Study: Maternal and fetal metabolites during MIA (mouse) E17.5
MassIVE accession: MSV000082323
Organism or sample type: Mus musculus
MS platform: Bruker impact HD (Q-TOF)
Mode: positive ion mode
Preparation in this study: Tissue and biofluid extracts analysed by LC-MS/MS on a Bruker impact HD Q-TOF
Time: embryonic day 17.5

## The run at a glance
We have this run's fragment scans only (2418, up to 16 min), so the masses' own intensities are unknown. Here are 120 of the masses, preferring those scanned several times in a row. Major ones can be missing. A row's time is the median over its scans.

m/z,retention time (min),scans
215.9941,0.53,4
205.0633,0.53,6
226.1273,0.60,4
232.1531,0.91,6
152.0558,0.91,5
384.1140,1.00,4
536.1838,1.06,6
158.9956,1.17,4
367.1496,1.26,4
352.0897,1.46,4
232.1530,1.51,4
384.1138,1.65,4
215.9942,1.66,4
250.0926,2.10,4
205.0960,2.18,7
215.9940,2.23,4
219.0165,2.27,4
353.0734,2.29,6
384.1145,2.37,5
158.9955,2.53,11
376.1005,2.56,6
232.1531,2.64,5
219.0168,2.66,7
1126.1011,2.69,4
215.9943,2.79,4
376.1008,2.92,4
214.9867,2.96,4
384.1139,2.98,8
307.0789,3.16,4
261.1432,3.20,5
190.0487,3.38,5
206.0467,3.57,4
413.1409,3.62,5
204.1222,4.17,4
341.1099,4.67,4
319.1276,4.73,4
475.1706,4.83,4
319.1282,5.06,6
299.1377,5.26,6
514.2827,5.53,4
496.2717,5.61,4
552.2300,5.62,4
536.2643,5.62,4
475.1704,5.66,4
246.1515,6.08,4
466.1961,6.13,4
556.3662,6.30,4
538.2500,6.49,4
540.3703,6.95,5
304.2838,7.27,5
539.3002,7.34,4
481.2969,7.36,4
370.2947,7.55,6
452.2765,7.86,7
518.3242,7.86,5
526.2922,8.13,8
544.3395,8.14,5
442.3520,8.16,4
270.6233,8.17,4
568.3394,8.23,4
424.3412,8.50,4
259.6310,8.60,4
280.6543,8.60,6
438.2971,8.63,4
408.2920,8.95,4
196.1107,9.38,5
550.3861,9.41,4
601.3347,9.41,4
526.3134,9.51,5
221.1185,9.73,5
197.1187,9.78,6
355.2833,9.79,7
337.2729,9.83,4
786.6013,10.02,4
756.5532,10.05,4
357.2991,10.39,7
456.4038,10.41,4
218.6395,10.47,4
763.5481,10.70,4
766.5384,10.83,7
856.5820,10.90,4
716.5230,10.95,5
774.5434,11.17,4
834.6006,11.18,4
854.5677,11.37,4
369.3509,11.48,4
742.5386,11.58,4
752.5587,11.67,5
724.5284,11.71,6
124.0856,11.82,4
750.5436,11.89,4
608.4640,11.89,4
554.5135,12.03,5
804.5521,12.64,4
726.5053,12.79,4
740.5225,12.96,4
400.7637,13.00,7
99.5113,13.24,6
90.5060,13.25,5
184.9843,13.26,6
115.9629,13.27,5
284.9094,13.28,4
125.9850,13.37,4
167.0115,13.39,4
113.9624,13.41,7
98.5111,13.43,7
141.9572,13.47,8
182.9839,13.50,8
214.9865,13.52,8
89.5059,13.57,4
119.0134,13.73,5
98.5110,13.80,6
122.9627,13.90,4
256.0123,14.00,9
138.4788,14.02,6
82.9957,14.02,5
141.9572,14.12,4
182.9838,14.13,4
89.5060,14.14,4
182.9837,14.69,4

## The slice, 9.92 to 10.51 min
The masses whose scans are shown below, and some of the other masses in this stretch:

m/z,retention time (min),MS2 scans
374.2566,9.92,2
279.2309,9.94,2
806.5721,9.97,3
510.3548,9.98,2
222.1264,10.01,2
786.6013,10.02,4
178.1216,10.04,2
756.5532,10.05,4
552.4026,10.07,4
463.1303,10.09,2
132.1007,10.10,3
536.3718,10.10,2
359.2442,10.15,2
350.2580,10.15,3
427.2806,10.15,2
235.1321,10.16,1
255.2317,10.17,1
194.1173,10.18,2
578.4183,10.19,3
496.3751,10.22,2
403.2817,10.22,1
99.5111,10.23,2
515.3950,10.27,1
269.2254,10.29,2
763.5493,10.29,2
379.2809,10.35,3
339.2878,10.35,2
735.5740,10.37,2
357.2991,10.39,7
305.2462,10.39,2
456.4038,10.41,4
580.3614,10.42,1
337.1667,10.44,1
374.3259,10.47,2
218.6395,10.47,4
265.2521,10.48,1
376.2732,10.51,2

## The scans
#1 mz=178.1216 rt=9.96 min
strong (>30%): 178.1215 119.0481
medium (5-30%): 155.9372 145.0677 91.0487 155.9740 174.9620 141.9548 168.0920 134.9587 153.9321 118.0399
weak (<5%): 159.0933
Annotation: Tentative composition C11H16NO+. This scan alone may not settle the call.

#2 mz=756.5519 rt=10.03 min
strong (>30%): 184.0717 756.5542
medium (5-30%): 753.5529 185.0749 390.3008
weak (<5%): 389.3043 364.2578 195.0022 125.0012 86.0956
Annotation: PC 34:3, C42H78NO8P, [M+H]+; phosphatidylcholine by its class-specific fragments.
Assigned peaks: m/z 756.5542 C42H79NO8P+ (precursor); m/z 389.3043 C25H41O3+; m/z 184.0717 C5H15NO4P+

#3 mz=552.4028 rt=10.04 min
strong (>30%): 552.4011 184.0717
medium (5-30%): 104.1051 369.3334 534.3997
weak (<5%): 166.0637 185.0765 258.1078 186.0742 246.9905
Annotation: Lipid: LPC 20:0 (C28H58NO7P, [M+H]+).
Assigned peaks: m/z 552.4011 C28H59NO7P+ (precursor); m/z 369.3334 C23H45O3+; m/z 184.0717 C5H15NO4P+; m/z 166.0637 C12H8N+

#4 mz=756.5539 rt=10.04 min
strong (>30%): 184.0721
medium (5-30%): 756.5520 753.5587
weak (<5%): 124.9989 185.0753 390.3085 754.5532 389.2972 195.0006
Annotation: PC 34:3, C42H78NO8P, [M+H]+; phosphatidylcholine by its class-specific fragments.
Assigned peaks: m/z 756.5520 C42H79NO8P+ (precursor); m/z 184.0721 C5H15NO4P+; m/z 124.9989 C2H6O4P+

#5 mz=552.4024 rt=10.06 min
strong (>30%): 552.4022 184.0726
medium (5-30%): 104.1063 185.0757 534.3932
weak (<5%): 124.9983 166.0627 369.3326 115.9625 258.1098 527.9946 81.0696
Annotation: Lipid: LPC 20:0 (C28H58NO7P, [M+H]+).
Assigned peaks: m/z 552.4022 C28H59NO7P+ (precursor); m/z 184.0726 C5H15NO4P+; m/z 166.0627 C5H13NO3P+; m/z 124.9983 C2H6O4P+; m/z 104.1063 C5H14NO+

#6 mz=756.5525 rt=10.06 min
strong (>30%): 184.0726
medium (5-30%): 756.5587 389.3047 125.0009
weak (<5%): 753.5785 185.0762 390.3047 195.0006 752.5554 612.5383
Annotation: PC 34:3, C42H78NO8P, [M+H]+; phosphatidylcholine by its class-specific fragments.
Assigned peaks: m/z 184.0726 C5H15NO4P+

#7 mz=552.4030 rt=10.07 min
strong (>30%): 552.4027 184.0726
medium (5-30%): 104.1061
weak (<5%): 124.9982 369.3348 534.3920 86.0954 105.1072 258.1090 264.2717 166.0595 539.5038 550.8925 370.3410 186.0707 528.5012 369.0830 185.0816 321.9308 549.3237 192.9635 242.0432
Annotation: [M+H]+ of LPC 20:0, C28H58NO7P (rule-based lipid annotation).
Assigned peaks: m/z 552.4027 C28H59NO7P+ (precursor); m/z 369.3348 C23H45O3+; m/z 184.0726 C5H15NO4P+; m/z 124.9982 C2H6O4P+; m/z 104.1061 C5H14NO+; m/z 86.0954 C5H12N+

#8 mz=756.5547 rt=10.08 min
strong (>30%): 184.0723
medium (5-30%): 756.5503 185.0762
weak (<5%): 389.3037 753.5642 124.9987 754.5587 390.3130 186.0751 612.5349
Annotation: PC 34:3, C42H78NO8P, [M+H]+; phosphatidylcholine by its class-specific fragments.
Assigned peaks: m/z 756.5503 C42H79NO8P+ (precursor); m/z 389.3037 C25H41O3+; m/z 184.0723 C5H15NO4P+

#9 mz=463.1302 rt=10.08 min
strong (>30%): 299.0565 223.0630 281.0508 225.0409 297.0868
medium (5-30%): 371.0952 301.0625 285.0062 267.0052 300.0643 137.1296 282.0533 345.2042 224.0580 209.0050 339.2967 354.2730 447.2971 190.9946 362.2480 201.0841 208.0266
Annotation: Reads as siloxane background ion. Estimated probability 0.53.

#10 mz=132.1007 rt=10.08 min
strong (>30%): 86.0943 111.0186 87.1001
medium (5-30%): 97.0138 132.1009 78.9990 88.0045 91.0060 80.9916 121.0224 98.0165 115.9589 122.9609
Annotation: Tentative composition C6H14NO2+. This scan alone may not settle the call. Much of the strong signal is not assigned to this ion.

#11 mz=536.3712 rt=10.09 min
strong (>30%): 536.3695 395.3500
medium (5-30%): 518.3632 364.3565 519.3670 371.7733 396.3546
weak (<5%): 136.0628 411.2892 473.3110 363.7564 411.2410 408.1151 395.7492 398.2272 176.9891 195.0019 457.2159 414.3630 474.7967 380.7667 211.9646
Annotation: Lipid: LPE 22:1 (C27H54NO7P, [M+H]+). The chain is known only by its carbons and double bonds.
Assigned peaks: m/z 536.3695 C27H55NO7P+ (precursor); m/z 398.2272 C17H37NO7P+; m/z 395.3500 C25H47O3+; m/z 364.3565 C24H46NO+

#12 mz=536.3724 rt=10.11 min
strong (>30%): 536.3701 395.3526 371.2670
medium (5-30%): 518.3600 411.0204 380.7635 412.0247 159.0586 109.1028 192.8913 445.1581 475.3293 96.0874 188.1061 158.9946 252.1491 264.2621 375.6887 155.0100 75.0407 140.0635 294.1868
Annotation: Lipid: LPE 22:1 (C27H54NO7P, [M+H]+).
Assigned peaks: m/z 536.3701 C27H55NO7P+ (precursor); m/z 518.3600 C27H53NO6P+ (H2O lost); m/z 371.2670 C21H40O3P+; m/z 188.1061 C12H14NO+; m/z 155.0100 C3H8O5P+

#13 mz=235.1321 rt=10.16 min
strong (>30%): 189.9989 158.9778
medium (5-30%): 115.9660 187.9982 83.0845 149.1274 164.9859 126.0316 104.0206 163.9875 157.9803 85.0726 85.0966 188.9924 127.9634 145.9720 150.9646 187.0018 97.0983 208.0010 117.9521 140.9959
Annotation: Fragments with one fitting formula: 83.0845 C6H11+. No confident formula. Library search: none.

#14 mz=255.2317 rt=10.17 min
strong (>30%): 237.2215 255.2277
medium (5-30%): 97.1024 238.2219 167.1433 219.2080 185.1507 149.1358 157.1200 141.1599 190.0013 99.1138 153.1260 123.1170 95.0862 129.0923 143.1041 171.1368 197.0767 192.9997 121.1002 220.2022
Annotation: Composition C16H31O2+; not identified further.

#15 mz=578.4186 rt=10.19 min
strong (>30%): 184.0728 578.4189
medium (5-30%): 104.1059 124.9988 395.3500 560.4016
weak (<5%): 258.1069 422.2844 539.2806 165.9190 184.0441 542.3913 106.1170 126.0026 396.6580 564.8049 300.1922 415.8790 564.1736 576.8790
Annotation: Lipid: LPC 22:1 (C30H60NO7P, [M+H]+).
Assigned peaks: m/z 578.4189 C30H61NO7P+ (precursor); m/z 560.4016 C30H59NO6P+ (H2O lost); m/z 395.3500 C25H47O3+; m/z 184.0728 C5H15NO4P+; m/z 124.9988 C2H6O4P+; m/z 104.1059 C5H14NO+

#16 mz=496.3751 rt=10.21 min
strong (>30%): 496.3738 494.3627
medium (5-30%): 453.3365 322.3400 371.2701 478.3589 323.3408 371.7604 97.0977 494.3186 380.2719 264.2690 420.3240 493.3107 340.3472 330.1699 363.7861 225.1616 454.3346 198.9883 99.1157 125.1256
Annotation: Tentative composition C25H55NO6P+. This scan alone may not settle the call.

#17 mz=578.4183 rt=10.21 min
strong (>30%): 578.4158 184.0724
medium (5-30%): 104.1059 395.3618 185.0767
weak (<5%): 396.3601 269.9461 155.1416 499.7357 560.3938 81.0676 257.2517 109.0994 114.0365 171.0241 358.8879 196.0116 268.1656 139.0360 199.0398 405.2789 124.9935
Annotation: Fragments are those of a lysophosphatidylcholine. Mass fits LPC 22:1, C30H60NO7P, as [M+H]+. Double-bond position and branching are not determined.
Assigned peaks: m/z 578.4158 C30H61NO7P+ (precursor); m/z 396.3601 C28H46N+; m/z 268.1656 C11H27NO4P+; m/z 184.0724 C5H15NO4P+; m/z 155.1416 C10H19O+; m/z 104.1059 C5H14NO+

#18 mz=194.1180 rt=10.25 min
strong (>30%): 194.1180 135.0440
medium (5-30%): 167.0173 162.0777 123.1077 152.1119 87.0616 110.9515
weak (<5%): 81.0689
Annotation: Precursor loses C3H9N to 135.0440. Fragments with one fitting formula: 81.0689 C6H9+. No confident formula. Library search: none.

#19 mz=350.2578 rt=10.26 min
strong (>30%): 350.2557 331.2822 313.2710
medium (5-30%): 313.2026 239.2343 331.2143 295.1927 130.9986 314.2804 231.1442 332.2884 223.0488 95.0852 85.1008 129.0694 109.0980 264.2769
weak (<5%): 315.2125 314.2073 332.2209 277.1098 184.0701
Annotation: Precursor loses HCl to 314.2804. Fragments with one fitting formula: 129.0694 C10H9+, 95.0852 C7H11+, 85.1008 C6H13+. No confident formula. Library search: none.

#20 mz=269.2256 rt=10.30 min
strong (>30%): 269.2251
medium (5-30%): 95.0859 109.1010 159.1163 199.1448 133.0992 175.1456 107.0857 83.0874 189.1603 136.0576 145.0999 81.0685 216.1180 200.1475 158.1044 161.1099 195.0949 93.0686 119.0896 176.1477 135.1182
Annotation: Tentative composition C20H29+.

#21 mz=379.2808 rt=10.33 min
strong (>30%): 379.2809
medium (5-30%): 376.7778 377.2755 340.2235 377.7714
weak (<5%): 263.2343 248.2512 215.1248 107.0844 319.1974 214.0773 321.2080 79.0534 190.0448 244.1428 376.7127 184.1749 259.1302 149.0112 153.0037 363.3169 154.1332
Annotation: Composition C21H40NaO4+; not identified further. Another ion of the same compound would help confirm this.

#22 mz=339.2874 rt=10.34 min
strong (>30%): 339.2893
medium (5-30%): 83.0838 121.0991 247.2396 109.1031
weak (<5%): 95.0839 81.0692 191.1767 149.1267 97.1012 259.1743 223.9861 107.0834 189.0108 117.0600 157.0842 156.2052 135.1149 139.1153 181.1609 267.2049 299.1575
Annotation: Likely formula C21H38O3 ([M+H]+, ion C21H39O3+).

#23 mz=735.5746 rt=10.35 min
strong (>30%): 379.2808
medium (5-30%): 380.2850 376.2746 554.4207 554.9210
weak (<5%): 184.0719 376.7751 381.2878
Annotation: Composition C42H80NaO8+; not identified further. Estimated probability 0.95.
Assigned peaks: m/z 376.2746 C27H36O+•

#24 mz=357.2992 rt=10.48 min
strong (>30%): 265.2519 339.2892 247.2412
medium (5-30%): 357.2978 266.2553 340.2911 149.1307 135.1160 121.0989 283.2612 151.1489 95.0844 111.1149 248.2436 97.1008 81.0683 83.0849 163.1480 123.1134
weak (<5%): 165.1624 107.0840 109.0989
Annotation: [M+H]+ of MG 18:1, C21H40O4; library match, given at the level the spectrum supports. Double-bond position and branching are not determined.
Assigned peaks: m/z 357.2978 C21H41O4+ (precursor); m/z 339.2892 C21H39O3+ (H2O lost); m/z 283.2612 C18H35O2+ (C3H6O2 lost); m/z 265.2519 C18H33O+ (C3H8O3 lost); m/z 247.2412 C18H31+; m/z 165.1624 C12H21+; m/z 163.1480 C12H19+; m/z 149.1307 C11H17+; m/z 135.1160 C10H15+; m/z 107.0840 C8H11+; m/z 97.1008 C7H13+; m/z 95.0844 C7H11+; m/z 83.0849 C6H11+

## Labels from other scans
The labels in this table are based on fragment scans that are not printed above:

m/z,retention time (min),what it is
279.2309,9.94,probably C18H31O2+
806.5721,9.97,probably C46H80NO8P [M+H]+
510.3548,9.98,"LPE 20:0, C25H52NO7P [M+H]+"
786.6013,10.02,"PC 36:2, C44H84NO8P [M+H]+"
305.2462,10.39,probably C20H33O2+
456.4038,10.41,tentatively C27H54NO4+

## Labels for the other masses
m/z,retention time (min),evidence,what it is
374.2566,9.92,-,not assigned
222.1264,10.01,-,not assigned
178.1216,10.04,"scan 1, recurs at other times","tentatively C11H16NO+ (perhaps background, or a peak's tail)"
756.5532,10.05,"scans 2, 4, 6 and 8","PC 34:3, C42H78NO8P [M+H]+"
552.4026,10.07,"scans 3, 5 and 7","LPC 20:0, C28H58NO7P [M+H]+"
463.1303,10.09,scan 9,probably a siloxane background ion
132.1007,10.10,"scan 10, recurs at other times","tentatively C6H14NO2+ (the spectrum may be mixed) (perhaps background, or a peak's tail)"
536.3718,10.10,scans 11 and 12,"LPE 22:1, C27H54NO7P [M+H]+"
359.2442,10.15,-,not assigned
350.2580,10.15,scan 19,not assigned
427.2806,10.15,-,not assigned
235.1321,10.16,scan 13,not assigned
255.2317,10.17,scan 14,probably C16H31O2+
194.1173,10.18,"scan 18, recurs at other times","not assigned (perhaps background, or a peak's tail)"
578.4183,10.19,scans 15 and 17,"LPC 22:1, C30H60NO7P [M+H]+"
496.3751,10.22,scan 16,tentatively C25H55NO6P+
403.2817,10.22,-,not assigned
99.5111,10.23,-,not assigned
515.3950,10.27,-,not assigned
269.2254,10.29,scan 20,tentatively C20H29+
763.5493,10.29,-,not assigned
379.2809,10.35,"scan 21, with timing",probably [M+Na]+ of the molecule that gives 357.2991 (putatively MG 18:1)
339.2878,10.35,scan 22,probably C21H38O3 [M+H]+
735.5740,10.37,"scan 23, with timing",probably [2M+Na]+ of the molecule that gives 357.2991 (putatively MG 18:1)
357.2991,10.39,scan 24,"putatively MG 18:1, C21H40O4 [M+H]+"
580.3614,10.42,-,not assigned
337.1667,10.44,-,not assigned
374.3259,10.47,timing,probably [M+NH4]+ of the molecule that gives 357.2991 (putatively MG 18:1)
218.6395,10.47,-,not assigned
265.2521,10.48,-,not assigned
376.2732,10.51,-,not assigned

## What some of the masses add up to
- At 10.39 min, 4 masses probably come from one molecule, putatively MG 18:1 (C21H40O4): 357.2991 [M+H]+, 379.2809 [M+Na]+, 374.3259 [M+NH4]+ and 735.5740 [2M+Na]+.